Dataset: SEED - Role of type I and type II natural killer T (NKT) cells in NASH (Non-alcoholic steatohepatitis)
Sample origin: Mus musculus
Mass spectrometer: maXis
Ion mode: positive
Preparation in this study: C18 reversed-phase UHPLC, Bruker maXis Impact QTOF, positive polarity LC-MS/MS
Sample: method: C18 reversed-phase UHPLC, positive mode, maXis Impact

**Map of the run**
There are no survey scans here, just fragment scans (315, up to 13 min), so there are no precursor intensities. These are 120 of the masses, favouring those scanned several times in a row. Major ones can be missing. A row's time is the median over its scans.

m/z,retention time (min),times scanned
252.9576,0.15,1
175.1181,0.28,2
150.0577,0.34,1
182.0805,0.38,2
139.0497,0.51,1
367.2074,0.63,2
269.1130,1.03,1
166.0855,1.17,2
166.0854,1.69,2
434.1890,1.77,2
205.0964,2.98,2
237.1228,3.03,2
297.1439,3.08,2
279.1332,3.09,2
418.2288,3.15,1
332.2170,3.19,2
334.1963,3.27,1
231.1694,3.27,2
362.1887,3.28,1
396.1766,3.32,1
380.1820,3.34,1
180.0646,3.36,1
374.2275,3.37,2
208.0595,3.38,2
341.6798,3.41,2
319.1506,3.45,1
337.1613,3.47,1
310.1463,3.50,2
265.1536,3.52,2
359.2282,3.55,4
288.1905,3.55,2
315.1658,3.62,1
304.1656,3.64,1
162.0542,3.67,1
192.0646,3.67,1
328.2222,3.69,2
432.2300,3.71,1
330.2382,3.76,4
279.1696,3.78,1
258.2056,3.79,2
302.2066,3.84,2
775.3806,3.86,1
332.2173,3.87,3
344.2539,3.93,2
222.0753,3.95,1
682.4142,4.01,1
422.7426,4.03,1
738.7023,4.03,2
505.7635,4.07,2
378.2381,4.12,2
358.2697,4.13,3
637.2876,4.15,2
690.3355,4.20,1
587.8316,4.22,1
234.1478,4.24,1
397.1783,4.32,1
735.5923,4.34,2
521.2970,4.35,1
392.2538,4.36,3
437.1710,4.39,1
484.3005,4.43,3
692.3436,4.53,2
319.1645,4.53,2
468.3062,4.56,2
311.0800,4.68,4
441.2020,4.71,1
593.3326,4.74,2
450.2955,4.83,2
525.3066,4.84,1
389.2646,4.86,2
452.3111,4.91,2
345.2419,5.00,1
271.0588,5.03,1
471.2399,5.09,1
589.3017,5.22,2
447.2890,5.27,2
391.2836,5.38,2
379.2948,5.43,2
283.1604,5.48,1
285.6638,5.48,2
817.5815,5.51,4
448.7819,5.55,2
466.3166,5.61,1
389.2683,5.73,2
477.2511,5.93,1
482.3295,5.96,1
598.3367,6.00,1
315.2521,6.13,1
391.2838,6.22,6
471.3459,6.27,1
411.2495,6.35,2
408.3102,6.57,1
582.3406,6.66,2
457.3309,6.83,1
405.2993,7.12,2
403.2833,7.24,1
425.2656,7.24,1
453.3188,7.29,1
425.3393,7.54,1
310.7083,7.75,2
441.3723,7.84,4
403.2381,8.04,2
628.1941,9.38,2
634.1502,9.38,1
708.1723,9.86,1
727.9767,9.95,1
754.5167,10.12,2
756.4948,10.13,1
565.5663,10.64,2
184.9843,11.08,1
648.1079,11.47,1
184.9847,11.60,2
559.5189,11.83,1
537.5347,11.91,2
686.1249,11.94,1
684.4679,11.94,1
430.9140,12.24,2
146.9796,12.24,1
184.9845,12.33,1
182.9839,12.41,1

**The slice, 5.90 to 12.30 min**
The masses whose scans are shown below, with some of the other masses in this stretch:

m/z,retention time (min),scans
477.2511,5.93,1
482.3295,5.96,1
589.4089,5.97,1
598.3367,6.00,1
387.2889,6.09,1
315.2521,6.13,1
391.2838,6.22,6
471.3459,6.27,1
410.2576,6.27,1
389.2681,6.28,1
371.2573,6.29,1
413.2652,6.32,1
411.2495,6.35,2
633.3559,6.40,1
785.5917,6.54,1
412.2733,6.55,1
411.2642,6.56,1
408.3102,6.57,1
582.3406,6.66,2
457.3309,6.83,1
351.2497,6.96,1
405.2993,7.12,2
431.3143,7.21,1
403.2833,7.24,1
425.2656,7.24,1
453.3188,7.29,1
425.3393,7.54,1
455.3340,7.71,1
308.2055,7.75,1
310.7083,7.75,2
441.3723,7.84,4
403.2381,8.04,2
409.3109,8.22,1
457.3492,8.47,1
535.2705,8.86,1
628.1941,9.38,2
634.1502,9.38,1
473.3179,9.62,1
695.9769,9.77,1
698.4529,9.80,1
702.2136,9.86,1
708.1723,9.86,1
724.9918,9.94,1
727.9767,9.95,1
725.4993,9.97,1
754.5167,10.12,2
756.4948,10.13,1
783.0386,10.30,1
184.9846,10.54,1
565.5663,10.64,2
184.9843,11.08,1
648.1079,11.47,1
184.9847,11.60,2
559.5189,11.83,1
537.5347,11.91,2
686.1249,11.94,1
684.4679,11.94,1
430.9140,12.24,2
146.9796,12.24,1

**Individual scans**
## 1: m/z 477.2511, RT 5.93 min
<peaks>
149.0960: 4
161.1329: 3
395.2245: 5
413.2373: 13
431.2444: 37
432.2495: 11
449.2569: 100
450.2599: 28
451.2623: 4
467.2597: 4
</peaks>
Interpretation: Neutral losses: CO to 449.2569, CH2O2 to 431.2444. No formula scored well. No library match.

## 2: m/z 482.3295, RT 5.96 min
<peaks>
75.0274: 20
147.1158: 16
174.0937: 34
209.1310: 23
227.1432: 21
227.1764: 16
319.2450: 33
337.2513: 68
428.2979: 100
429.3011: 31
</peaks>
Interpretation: [M+H]+ of C27H47NO4S; best candidate, uncertain: CSCCNC(=O)CCC(C)C1CCC2C3C(O)CC4CC(O)CCC4(C)C3CC(O)C12C. Confidence 0.51. Class: Steroids and steroid derivatives.
Fragment ions:
  147.1158 C11H15+
  174.0937 C8H16NOS+
  209.1310 C16H17+
  227.1432 C16H19O+
  319.2450 C21H35S+
  337.2513 C24H33O+
  428.2979 C27H42NOS+
Candidates for C27H47NO4S [M+H]+, with the chance of each:
  CSCCNC(=O)CCC(C)C1CCC2C3C(O)CC4CC(O)CCC4(C)C3CC(O)C12C: 0.51
  CSCCNC(=O)CCC(C)C1CCC2C3C(O)C(O)C4CC(O)CCC4(C)C3CCC12C: 0.09
  other: 0.40

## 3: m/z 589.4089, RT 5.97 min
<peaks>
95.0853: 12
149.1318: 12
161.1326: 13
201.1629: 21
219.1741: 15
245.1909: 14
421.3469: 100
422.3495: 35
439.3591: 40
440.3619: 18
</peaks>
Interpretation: Likely formula C35H56O7 ([M+H]+, ion C35H57O7+). Confidence 0.78.
Fragment ions:
  95.0853 C7H11+
  149.1318 C11H17+
  161.1326 C12H17+
  201.1629 C15H21+
  219.1741 C15H23O+
  421.3469 C30H45O+

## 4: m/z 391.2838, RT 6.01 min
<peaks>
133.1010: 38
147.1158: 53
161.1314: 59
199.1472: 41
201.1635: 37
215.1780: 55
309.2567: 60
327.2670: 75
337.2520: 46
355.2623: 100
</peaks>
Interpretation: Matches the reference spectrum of 12-Ketolithocholic acid. Formula C24H38O4, ion [M+H]+, structure CC(CCC(=O)O)C1CCC2C3CCC4CC(O)CCC4(C)C3CC(=O)C12C. Compound class: Lipids and lipid-like molecules > Steroids and steroid derivatives.
Fragment ions:
  133.1010 C10H13+
  147.1158 C11H15+
  161.1314 C12H17+
  199.1472 C15H19+
  201.1635 C15H21+
  215.1780 C16H23+
  309.2567 C23H33+
  327.2670 C23H35O+
  337.2520 C24H33O+
  355.2623 C24H35O2+

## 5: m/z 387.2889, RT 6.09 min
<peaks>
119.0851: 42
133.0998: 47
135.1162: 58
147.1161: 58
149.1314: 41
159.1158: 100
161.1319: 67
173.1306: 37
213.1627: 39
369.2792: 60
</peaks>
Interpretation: [M+H-2H2O]+ of C25H42O5; probably COC(=O)CCC(C)C1CCC2C3C(O)C(O)C4CC(O)CCC4(C)C3CCC12C or a near isomer. Confidence 0.82. Class: Steroids and steroid derivatives.
Fragment ions:
  119.0851 C9H11+
  133.0998 C10H13+
  135.1162 C10H15+
  147.1161 C11H15+
  149.1314 C11H17+
  159.1158 C12H15+
  161.1319 C12H17+
  173.1306 C13H17+
  213.1627 C16H21+
  369.2792 C25H37O2+
Candidates, with the chance of each:
  COC(=O)CCC(C)C1CCC2C3C(O)C(O)C4CC(O)CCC4(C)C3CCC12C as [M+H-2H2O]+: 0.23
  COC(=O)CCC(C)C1CCC2C3C(O)CC4(O)CC(O)CCC4(C)C3CCC12C as [M+H-2H2O]+: 0.08
  COC(=O)CCC(C)C1CCC2C3CC(=O)C4CC(O)CCC4(C)C3CCC12C as [M+H-H2O]+: 0.04
  other: 0.65

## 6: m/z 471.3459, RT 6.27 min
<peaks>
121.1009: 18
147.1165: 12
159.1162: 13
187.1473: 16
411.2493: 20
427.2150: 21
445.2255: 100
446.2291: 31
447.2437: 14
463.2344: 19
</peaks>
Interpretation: Low-mass fragments fit 159.1162 C12H15+, 147.1165 C11H15+, 121.1009 C9H13+. No formula scored well. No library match.

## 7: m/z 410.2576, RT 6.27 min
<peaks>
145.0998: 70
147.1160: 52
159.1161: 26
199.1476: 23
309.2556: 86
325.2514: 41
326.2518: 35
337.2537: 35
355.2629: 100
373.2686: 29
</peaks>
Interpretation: Low-mass fragments fit 159.1161 C12H15+, 147.1160 C11H15+. No formula scored well. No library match.

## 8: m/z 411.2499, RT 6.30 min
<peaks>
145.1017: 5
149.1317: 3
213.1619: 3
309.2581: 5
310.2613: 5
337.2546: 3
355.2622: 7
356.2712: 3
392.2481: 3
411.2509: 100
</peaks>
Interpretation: Ion formula probably C24H36NaO4+. Confidence 0.87.
Fragment ions:
  149.1317 C11H17+
  213.1619 C16H21+
  309.2581 C23H33+
  411.2509 C24H36NaO4+ precursor
Candidates for C24H36O4 [M+Na]+, with the chance of each:
  3,12-Diketocholanic acid, CC(CCC(=O)O)C1CCC2C3CCC4CC(=O)CCC4(C)C3CC(=O)C12C: 0.38
  3,7-Diketocholanic acid, CC(CCC(=O)O)C1CCC2C3C(=O)CC4CC(=O)CCC4(C)C3CCC12C: 0.09
  other: 0.53

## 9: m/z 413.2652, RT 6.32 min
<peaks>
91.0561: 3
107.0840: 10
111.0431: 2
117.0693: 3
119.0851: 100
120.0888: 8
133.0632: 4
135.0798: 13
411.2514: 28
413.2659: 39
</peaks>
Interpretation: [M+Na]+ of C24H38O4; a weak lead is 7alpha-hydroxy-3-oxo-5beta-cholan-24-oate, CC(CCC(=O)O)C1CCC2C3C(O)CC4CC(=O)CCC4(C)C3CCC12C or something close to it. Confidence 0.55.
Fragment ions:
  107.0840 C8H11+
  119.0851 C9H11+
  135.0798 C9H11O+
  413.2659 C24H38NaO4+ precursor
Candidates for C24H38O4 [M+Na]+, with the chance of each:
  7alpha-hydroxy-3-oxo-5beta-cholan-24-oate, CC(CCC(=O)O)C1CCC2C3C(O)CC4CC(=O)CCC4(C)C3CCC12C: 0.26
  CC(CCC(=O)O)C1CCC2C3CC(=O)C4CC(O)CCC4(C)C3CCC12C: 0.17
  Apocholic acid, CC(CCC(=O)O)C1CCC2=C3CCC4CC(O)CCC4(C)C3CC(O)C21C: 0.13
  3beta-Hydroxy-11-oxo-5beta-cholan-24-oic Acid, CC(CCC(=O)O)C1CCC2C3CCC4CC(O)CCC4(C)C3C(=O)CC12C: 0.07
  other: 0.37

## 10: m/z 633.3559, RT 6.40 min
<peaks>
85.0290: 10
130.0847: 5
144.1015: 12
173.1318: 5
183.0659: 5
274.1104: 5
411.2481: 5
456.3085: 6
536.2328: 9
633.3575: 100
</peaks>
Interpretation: Low-mass fragments fit 173.1318 C13H17+, 85.0290 C4H5O2+. No formula scored well. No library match.

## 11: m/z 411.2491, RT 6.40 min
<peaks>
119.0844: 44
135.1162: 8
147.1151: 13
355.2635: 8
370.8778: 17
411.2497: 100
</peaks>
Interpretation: Likely formula C24H36O4 ([M+Na]+, ion C24H36NaO4+). This scan alone may not settle the call. Confidence 0.72.
Fragment ions:
  119.0844 C9H11+
  135.1162 C10H15+
  147.1151 C11H15+
  411.2497 C24H36NaO4+ precursor
Candidates for C24H36O4 [M+Na]+, with the chance of each:
  3,12-Diketocholanic acid, CC(CCC(=O)O)C1CCC2C3CCC4CC(=O)CCC4(C)C3CC(=O)C12C: 0.45
  3,7-Diketocholanic acid, CC(CCC(=O)O)C1CCC2C3C(=O)CC4CC(=O)CCC4(C)C3CCC12C: 0.09
  3,6-Diketocholanic acid, CC(CCC(=O)O)C1CCC2C3CC(=O)C4CC(=O)CCC4(C)C3CCC12C: 0.07
  other: 0.39

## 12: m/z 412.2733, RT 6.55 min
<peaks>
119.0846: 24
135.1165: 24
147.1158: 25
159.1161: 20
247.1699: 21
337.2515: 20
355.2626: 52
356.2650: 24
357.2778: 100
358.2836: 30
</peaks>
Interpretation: Low-mass fragments fit 159.1161 C12H15+, 147.1158 C11H15+, 135.1165 C10H15+, 119.0846 C9H11+. No formula scored well. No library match.

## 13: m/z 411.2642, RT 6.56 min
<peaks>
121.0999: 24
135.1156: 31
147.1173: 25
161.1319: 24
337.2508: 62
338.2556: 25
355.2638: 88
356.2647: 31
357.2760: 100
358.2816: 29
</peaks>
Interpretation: Low-mass fragments fit 161.1319 C12H17+, 135.1156 C10H15+. No formula scored well. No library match.

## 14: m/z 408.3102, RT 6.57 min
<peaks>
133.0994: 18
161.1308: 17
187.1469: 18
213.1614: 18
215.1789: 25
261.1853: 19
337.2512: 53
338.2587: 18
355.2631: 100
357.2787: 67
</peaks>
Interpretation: [M+NH4]+ of C24H38O4; a weak lead is 7alpha-hydroxy-3-oxo-5beta-cholan-24-oate, CC(CCC(=O)O)C1CCC2C3C(O)CC4CC(=O)CCC4(C)C3CCC12C or something close to it. Confidence 0.66. Class: Steroids and steroid derivatives.
Fragment ions:
  161.1308 C12H17+
  187.1469 C14H19+
  213.1614 C16H21+
  215.1789 C16H23+
  261.1853 C17H25O2+
  337.2512 C24H33O+
  338.2587 C24H34O+•
  355.2631 C24H35O2+
Candidates for C24H38O4 [M+NH4]+, with the chance of each:
  7alpha-hydroxy-3-oxo-5beta-cholan-24-oate, CC(CCC(=O)O)C1CCC2C3C(O)CC4CC(=O)CCC4(C)C3CCC12C: 0.40
  12alpha-hydroxy-3-oxo-5beta-cholan-24-oate, CC(CCC(=O)O)C1CCC2C3CCC4CC(=O)CCC4(C)C3CC(O)C12C: 0.24
  3beta-Hydroxy-11-oxo-5beta-cholan-24-oic Acid, CC(CCC(=O)O)C1CCC2C3CCC4CC(O)CCC4(C)C3C(=O)CC12C: 0.06
  CC(CCC(=O)O)C1CCC2C3CC(=O)C4CC(O)CCC4(C)C3CCC12C: 0.05
  other: 0.25

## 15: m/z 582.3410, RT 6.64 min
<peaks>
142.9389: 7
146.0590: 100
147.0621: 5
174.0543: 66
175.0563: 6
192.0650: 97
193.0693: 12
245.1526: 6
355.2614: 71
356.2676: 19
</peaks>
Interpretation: Likely formula C34H47NO7 ([M+H]+, ion C34H48NO7+). This scan alone may not settle the call. Confidence 0.87.
Fragment ions:
  146.0590 C9H8NO+
  174.0543 C10H8NO2+
  192.0650 C10H10NO3+
  245.1526 C16H21O2+
  355.2614 C24H35O2+
Candidates for C34H47NO7 [M+H]+, with the chance of each:
  CC(CCC(=O)O)C1CCC2C3C(O)CC4CC(OC(=O)CC5C(=O)Nc6ccccc65)CCC4(C)C3CC(O)C12C (in silico): 0.18
  other: 0.82

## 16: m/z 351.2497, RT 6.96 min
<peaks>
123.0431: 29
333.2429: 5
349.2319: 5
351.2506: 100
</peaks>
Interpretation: A weak lead: FA 18:1;O2 methyl ester, C19H36O4, [M+Na]+. This ion alone may not settle the call. Confidence 0.54.
Fragment ions:
  123.0431 C7H7O2+
  351.2506 C19H36NaO4+ precursor

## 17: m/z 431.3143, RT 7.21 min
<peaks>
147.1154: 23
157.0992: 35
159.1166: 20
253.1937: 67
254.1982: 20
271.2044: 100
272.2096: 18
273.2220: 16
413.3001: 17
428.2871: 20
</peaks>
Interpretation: Likely formula C27H42O4 ([M+H]+, ion C27H43O4+). Confidence 0.79. Class: Steroids and steroid derivatives. This scan alone may not settle the call.
Fragment ions:
  147.1154 C11H15+
  159.1166 C12H15+
  253.1937 C19H25+
  271.2044 C19H27O+
Candidates for C27H42O4 [M+H]+, with the chance of each:
  Isonarthogenin, CC1C2C(CC3C4CC=C5CC(O)CCC5(C)C4CCC32C)OC12CCC(CO)CO2: 0.05
  CC1C2C(CC3C4CCC5CC(O)CCC5(C)C4C=CC32C)OC12CCC(C)(O)CO2: 0.05
  CC(C=O)CCC1(O)OC2CC3C4CC=C5CC(O)CCC5(C)C4CCC3(C)C2C1C: 0.03
  Nuatigenin, CC1C2C(CC3C4CC=C5CC(O)CCC5(C)C4CCC32C)OC12CCC(C)(CO)O2: 0.03
  CC(CCC1OC2CC3C4CC=C5CC(O)CCC5(C)C4CCC3(C)C2C1C)C(=O)O: 0.03
  other: 0.81

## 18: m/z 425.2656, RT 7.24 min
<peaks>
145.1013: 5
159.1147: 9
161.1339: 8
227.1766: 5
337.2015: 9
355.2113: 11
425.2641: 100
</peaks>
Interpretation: Ion formula probably C25H38NaO4+. This scan alone may not settle the call.

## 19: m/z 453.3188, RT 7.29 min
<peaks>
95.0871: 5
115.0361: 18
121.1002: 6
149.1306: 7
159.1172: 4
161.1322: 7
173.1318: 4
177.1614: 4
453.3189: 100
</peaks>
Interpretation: Likely formula C24H46O6 ([M+Na]+, ion C24H46NaO6+). This scan alone may not settle the call. Confidence 0.85.
Fragment ions:
  115.0361 C3H8NaO3+
  121.1002 C9H13+
  159.1172 C12H15+
  161.1322 C12H17+
  173.1318 C13H17+
  453.3189 C24H46NaO6+ precursor

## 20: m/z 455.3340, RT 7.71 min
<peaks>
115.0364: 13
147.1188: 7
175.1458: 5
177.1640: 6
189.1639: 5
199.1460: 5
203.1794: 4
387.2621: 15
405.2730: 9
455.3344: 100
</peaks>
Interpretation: Likely formula C24H48O6 ([M+Na]+, ion C24H48NaO6+). This scan alone may not settle the call. Confidence 0.77.
Fragment ions:
  115.0364 C3H8NaO3+
  177.1640 C13H21+
  189.1639 C14H21+
  203.1794 C15H23+
  455.3344 C24H48NaO6+ precursor

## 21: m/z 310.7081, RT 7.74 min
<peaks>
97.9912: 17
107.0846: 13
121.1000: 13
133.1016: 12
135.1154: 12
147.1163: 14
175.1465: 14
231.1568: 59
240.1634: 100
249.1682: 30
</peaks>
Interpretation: Low-mass fragments fit 107.0846 C8H11+. No formula scored well. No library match.

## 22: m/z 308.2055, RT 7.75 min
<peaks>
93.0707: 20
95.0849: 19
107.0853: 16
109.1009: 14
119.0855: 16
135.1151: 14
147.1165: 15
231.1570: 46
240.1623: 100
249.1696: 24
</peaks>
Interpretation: Low-mass fragments fit 147.1165 C11H15+, 119.0855 C9H11+, 109.1009 C8H13+, 107.0853 C8H11+, 95.0849 C7H11+. No formula scored well. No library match.

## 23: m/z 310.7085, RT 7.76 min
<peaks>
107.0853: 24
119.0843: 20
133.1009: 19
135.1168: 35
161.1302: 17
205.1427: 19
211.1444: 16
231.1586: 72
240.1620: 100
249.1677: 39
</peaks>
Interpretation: Low-mass fragments fit 107.0853 C8H11+. No formula scored well. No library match.

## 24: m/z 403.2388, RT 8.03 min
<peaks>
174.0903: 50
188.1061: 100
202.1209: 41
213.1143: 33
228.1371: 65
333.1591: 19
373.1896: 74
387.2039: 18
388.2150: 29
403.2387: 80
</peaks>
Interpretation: Candidate ion formulas, none certain: C26H31N2O2+ 0.25. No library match.

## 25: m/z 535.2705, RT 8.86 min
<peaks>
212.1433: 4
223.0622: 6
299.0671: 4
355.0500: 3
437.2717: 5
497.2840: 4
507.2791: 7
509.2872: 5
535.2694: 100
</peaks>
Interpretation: Reads as siloxane background ion. This scan alone may not settle the call. Confidence 0.92.

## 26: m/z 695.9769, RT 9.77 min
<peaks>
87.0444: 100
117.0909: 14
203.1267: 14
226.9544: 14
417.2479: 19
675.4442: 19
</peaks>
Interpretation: Low-mass fragments fit 117.0909 C6H13O2+, 87.0444 C4H7O2+. No formula scored well. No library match.

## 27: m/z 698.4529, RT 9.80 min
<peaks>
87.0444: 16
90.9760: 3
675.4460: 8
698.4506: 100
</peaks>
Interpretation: Reads as siloxane background ion. This scan alone may not settle the call. Confidence 0.93.

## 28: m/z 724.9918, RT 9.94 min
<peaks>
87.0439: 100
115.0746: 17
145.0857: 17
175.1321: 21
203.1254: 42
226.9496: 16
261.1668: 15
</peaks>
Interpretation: Low-mass fragments fit 145.0857 C7H13O3+, 87.0439 C4H7O2+. No formula scored well. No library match.

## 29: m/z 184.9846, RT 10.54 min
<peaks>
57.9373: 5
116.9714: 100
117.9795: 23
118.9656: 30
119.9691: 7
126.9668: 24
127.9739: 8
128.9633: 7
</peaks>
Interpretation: Reads as inorganic or metal-containing ion. Confidence 0.80.

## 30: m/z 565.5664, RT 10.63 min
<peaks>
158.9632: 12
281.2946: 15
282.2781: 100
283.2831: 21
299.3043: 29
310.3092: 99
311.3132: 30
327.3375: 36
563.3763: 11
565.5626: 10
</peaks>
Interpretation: [M+H]+ of C36H72N2O2; probably N-[2-(hexadecanoylamino)ethyl]octadecanamide, CCCCCCCCCCCCCCCCCC(=O)NCCNC(=O)CCCCCCCCCCCCCCC or a near isomer. Confidence 0.73. Class: Fatty Acyls.
Fragment ions:
  281.2946 C18H37N2+
  282.2781 C18H36NO+
  299.3043 C18H39N2O+
  310.3092 C20H40NO+
  327.3375 C20H43N2O+
  565.5626 C36H73N2O2+ precursor

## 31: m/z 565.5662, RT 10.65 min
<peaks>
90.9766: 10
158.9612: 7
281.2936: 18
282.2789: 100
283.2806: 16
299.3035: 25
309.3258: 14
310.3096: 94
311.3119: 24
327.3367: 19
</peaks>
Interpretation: [M+H]+ of C36H72N2O2; probably N-[2-(hexadecanoylamino)ethyl]octadecanamide, CCCCCCCCCCCCCCCCCC(=O)NCCNC(=O)CCCCCCCCCCCCCCC or a near isomer. Confidence 0.73. Class: Fatty Acyls.
Fragment ions:
  281.2936 C18H37N2+
  282.2789 C18H36NO+
  299.3035 C18H39N2O+
  309.3258 C20H41N2+
  310.3096 C20H40NO+
  327.3367 C20H43N2O+

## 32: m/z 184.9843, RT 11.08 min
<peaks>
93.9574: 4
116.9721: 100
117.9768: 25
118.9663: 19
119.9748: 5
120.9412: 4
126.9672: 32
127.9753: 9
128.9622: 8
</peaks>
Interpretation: Reads as inorganic or metal-containing ion. Confidence 0.80.

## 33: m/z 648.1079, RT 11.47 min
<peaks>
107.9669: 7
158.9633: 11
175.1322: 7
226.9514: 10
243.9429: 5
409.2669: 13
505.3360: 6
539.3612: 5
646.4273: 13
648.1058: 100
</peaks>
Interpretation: Reads as inorganic or metal-containing ion. This scan alone may not settle the call. Confidence 0.73.

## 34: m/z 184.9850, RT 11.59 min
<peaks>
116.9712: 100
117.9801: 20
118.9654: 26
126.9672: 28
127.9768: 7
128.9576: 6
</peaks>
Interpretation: Reads as inorganic or metal-containing ion. Confidence 0.80.

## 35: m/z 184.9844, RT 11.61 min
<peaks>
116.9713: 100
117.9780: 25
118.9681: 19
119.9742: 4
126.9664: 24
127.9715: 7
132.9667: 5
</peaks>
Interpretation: Reads as inorganic or metal-containing ion. Confidence 0.80.

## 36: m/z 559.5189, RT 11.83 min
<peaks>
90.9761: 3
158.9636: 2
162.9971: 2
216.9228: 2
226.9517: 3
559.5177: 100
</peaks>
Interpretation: Reads as inorganic or metal-containing ion. Confidence 0.80.

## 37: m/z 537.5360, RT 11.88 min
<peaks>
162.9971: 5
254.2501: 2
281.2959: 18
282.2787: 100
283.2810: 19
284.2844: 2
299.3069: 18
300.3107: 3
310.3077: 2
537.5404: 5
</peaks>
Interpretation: [M+H]+ of C34H68N2O2; a weak lead is N-[2-(hexadecanoylamino)ethyl]hexadecanamide, CCCCCCCCCCCCCCCC(=O)NCCNC(=O)CCCCCCCCCCCCCCC or something close to it. This scan alone may not settle the call. Confidence 0.57.
Fragment ions:
  282.2787 C18H36NO+

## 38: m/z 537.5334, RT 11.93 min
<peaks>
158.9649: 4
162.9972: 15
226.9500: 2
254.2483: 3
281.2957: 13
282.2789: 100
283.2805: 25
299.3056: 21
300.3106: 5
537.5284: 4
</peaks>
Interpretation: [M+H]+ of C34H68N2O2; a weak lead is N-[2-(hexadecanoylamino)ethyl]hexadecanamide, CCCCCCCCCCCCCCCC(=O)NCCNC(=O)CCCCCCCCCCCCCCC or something close to it. Confidence 0.67. Class: Fatty Acyls.
Fragment ions:
  281.2957 C18H37N2+
  282.2789 C18H36NO+
  299.3056 C18H39N2O+
  537.5284 C34H69N2O2+ precursor

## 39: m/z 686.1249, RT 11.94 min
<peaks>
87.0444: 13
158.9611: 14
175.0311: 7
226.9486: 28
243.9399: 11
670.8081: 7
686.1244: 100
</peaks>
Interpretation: Reads as inorganic or metal-containing ion. Confidence 0.80.

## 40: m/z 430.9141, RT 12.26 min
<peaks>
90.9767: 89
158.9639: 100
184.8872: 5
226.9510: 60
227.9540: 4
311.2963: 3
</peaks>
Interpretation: Reads as salt cluster ion. Confidence 0.84.

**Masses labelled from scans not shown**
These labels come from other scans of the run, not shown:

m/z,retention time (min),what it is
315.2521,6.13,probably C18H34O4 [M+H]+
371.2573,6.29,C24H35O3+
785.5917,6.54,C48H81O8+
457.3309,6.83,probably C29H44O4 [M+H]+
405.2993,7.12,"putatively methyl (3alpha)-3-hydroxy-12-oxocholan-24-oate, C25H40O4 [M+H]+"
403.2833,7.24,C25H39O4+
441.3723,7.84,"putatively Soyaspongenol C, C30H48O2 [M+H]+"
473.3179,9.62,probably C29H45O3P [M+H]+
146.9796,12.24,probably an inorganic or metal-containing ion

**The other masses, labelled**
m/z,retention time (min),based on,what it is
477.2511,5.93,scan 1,unassigned
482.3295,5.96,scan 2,"tentatively CSCCNC(=O)CCC(C)C1CCC2C3C(O)CC4CC(O)CCC4(C)C3CC(O)C12C, C27H47NO4S [M+H]+"
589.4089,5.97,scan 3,probably C35H56O7 [M+H]+
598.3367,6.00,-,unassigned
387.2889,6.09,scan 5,"likely COC(=O)CCC(C)C1CCC2C3C(O)C(O)C4CC(O)CCC4(C)C3CCC12C or an isomer, C25H42O5 [M+H-2H2O]+"
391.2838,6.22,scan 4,"putatively 12-Ketolithocholic acid, C24H38O4 [M+H]+"
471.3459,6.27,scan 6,unassigned
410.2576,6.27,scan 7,unassigned
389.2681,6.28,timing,probably [M+H]+ of the molecule that gives 411.2495 (C24H36O4)
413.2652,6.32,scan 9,"tentatively 7alpha-hydroxy-3-oxo-5beta-cholan-24-oate or an isomer, C24H38O4 [M+Na]+"
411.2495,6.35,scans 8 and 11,probably C24H36O4 [M+Na]+
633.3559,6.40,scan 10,unassigned
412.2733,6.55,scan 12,unassigned
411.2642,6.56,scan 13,unassigned
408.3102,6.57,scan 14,"tentatively 7alpha-hydroxy-3-oxo-5beta-cholan-24-oate or an isomer, C24H38O4 [M+NH4]+"
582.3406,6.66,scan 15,probably C34H47NO7 [M+H]+
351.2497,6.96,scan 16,"tentatively FA 18:1;O2 methyl ester, C19H36O4 [M+Na]+"
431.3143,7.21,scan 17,probably C27H42O4 [M+H]+
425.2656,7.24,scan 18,tentatively C25H38NaO4+
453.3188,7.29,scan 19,probably C24H46O6 [M+Na]+
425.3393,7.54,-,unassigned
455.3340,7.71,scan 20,probably C24H48O6 [M+Na]+
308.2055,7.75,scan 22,unassigned
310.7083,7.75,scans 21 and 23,unassigned
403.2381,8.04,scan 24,unassigned
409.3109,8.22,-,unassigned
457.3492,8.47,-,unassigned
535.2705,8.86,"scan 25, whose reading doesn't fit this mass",unassigned
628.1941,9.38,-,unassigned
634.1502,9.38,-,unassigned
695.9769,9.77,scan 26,unassigned
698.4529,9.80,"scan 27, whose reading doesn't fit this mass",unassigned
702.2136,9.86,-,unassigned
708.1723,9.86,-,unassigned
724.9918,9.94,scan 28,unassigned
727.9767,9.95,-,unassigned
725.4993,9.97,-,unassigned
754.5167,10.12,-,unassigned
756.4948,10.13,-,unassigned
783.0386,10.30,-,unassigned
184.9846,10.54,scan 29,probably an inorganic or metal-containing ion
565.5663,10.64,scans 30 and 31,"likely N-[2-(hexadecanoylamino)ethyl]octadecanamide or an isomer, C36H72N2O2 [M+H]+, usually a lab contaminant"
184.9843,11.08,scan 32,probably an inorganic or metal-containing ion
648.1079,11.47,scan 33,probably an inorganic or metal-containing ion
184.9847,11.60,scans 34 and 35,probably an inorganic or metal-containing ion
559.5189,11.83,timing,"probably [M+Na]+ of the molecule that gives 537.5347 (tentatively N-[2-(hexadecanoylamino)ethyl]hexadecanamide or an isomer), usually a lab contaminant"
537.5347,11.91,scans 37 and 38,"tentatively N-[2-(hexadecanoylamino)ethyl]hexadecanamide or an isomer, C34H68N2O2 [M+H]+, usually a lab contaminant"
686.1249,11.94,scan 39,probably an inorganic or metal-containing ion
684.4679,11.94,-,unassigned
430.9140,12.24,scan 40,probably a salt cluster ion

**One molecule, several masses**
- At 6.35 min, 2 masses probably come from one molecule, C24H36O4: 411.2495 [M+Na]+ and 389.2681 [M+H]+.
- At 11.91 min, 2 masses probably come from one molecule, tentatively N-[2-(hexadecanoylamino)ethyl]hexadecanamide or an isomer (C34H68N2O2), usually a lab contaminant: 537.5347 [M+H]+ and 559.5189 [M+Na]+.